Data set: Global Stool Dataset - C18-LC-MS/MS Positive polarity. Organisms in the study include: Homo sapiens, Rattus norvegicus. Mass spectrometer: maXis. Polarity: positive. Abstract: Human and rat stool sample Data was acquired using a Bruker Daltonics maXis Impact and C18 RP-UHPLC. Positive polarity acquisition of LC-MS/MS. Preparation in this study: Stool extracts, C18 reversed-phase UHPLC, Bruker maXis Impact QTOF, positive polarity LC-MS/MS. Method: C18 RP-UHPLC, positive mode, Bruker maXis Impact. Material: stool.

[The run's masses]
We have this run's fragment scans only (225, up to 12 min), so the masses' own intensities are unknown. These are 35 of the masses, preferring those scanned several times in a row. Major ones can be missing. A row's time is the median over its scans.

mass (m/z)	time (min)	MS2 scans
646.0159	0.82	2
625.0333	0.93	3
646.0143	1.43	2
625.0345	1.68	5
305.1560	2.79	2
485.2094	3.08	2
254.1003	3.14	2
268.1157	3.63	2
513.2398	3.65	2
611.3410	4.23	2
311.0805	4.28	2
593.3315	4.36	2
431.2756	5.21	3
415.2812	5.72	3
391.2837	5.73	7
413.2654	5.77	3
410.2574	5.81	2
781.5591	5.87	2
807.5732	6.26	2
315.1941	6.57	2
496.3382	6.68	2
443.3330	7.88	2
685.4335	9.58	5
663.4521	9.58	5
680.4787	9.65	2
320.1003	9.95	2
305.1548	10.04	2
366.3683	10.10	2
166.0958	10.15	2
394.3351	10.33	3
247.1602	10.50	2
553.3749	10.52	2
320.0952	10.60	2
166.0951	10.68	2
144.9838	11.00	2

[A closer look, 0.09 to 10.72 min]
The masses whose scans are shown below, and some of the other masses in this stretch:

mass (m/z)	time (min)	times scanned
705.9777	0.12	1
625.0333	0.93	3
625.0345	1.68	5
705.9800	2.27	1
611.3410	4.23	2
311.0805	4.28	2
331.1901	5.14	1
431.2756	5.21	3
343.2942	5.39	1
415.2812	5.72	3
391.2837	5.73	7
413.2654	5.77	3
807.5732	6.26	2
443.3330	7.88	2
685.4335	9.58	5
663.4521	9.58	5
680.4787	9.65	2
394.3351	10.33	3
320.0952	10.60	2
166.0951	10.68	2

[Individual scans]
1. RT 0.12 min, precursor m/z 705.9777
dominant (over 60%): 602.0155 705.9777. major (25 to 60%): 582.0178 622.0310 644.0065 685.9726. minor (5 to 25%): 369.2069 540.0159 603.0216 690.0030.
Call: Ion C19H22FKNO20S2+; neutral C19H22FNO20S2, RDBE 9; structure open.
Fragment ions: 602.0155 C15H21FNO19S2+; 622.0310 C19H21KNO20+; 644.0065 C19H22FKO19S+•; 685.9726 C19H21KNO20S2+; 705.9777 precursor

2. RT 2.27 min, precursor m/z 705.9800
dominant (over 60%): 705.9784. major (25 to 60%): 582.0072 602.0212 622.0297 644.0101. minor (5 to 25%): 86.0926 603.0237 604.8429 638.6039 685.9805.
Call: Ion C19H22FKNO20S2+; neutral C19H22FNO20S2, RDBE 9; structure open.
Fragment ions: 602.0212 C17H22FKNO17S+; 603.0237 C17H21FKO20+; 622.0297 C19H21KNO20+; 644.0101 C19H22FKO19S+•; 705.9784 precursor

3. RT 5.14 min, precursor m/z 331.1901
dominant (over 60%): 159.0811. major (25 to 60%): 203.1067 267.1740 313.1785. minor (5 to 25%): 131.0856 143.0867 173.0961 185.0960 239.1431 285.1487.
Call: The ion is C20H27O4+. Confidence 1.00. Likely class: Prenol lipids.
Fragment ions: 131.0856 C10H11+; 159.0811 C11H11O+; 173.0961 C12H13O+; 185.0960 C13H13O+; 203.1067 C13H15O2+; 239.1431 C17H19O+; 267.1740 C19H23O+; 285.1487 C18H21O3+; 313.1785 C20H25O3+

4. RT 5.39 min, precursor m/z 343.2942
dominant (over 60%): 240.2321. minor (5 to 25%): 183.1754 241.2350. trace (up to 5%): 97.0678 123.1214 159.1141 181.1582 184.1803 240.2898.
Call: The ion is C19H39N2O3+. Confidence 1.00.
Fragment ions: 183.1754 C12H23O+; 240.2321 C15H30NO+

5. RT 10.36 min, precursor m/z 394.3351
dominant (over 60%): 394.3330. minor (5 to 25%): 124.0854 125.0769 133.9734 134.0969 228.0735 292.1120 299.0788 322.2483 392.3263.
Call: By mass alone: 134.0969 C9H12N+.

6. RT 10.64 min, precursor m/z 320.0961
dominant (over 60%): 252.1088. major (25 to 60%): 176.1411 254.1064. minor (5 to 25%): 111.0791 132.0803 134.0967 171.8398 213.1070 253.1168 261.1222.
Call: By mass alone: 134.0967 C9H12N+, 132.0803 C9H10N+.

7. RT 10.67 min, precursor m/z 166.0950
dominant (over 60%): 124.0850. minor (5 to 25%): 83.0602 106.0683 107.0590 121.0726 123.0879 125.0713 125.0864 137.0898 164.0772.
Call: Mass differences fit C2H2O to 124.0850. By mass alone: 83.0602 C4H7N2+.

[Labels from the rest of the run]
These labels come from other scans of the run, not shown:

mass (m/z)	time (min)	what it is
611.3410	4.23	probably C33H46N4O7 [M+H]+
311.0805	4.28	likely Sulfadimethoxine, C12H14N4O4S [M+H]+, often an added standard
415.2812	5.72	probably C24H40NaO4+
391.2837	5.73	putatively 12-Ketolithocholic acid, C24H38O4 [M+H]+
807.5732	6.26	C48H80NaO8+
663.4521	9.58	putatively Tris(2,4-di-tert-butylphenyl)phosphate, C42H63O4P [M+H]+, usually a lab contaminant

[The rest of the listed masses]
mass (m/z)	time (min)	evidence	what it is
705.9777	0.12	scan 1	C19H22FKNO20S2+
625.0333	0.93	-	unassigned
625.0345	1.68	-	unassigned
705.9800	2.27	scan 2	C19H22FKNO20S2+
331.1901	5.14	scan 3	C20H27O4+
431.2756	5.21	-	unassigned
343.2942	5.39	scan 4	C19H39N2O3+
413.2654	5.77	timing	probably [M+Na]+ of the molecule that gives 391.2837 (putatively 12-Ketolithocholic acid)
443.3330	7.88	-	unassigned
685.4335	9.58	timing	probably [M+Na]+ of the molecule that gives 663.4521 (putatively Tris(2,4-di-tert-butylphenyl)phosphate), usually a lab contaminant
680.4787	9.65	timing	probably [M+NH4]+ of the molecule that gives 663.4521 (putatively Tris(2,4-di-tert-butylphenyl)phosphate), usually a lab contaminant
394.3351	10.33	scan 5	unassigned
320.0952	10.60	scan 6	unassigned
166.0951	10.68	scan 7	unassigned

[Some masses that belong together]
- At 5.73 min, 2 masses probably come from one molecule, putatively 12-Ketolithocholic acid (C24H38O4): 391.2837 [M+H]+ and 413.2654 [M+Na]+.
- At 9.58 min, 3 masses probably come from one molecule, putatively Tris(2,4-di-tert-butylphenyl)phosphate (C42H63O4P), usually a lab contaminant: 663.4521 [M+H]+, 685.4335 [M+Na]+ and 680.4787 [M+NH4]+.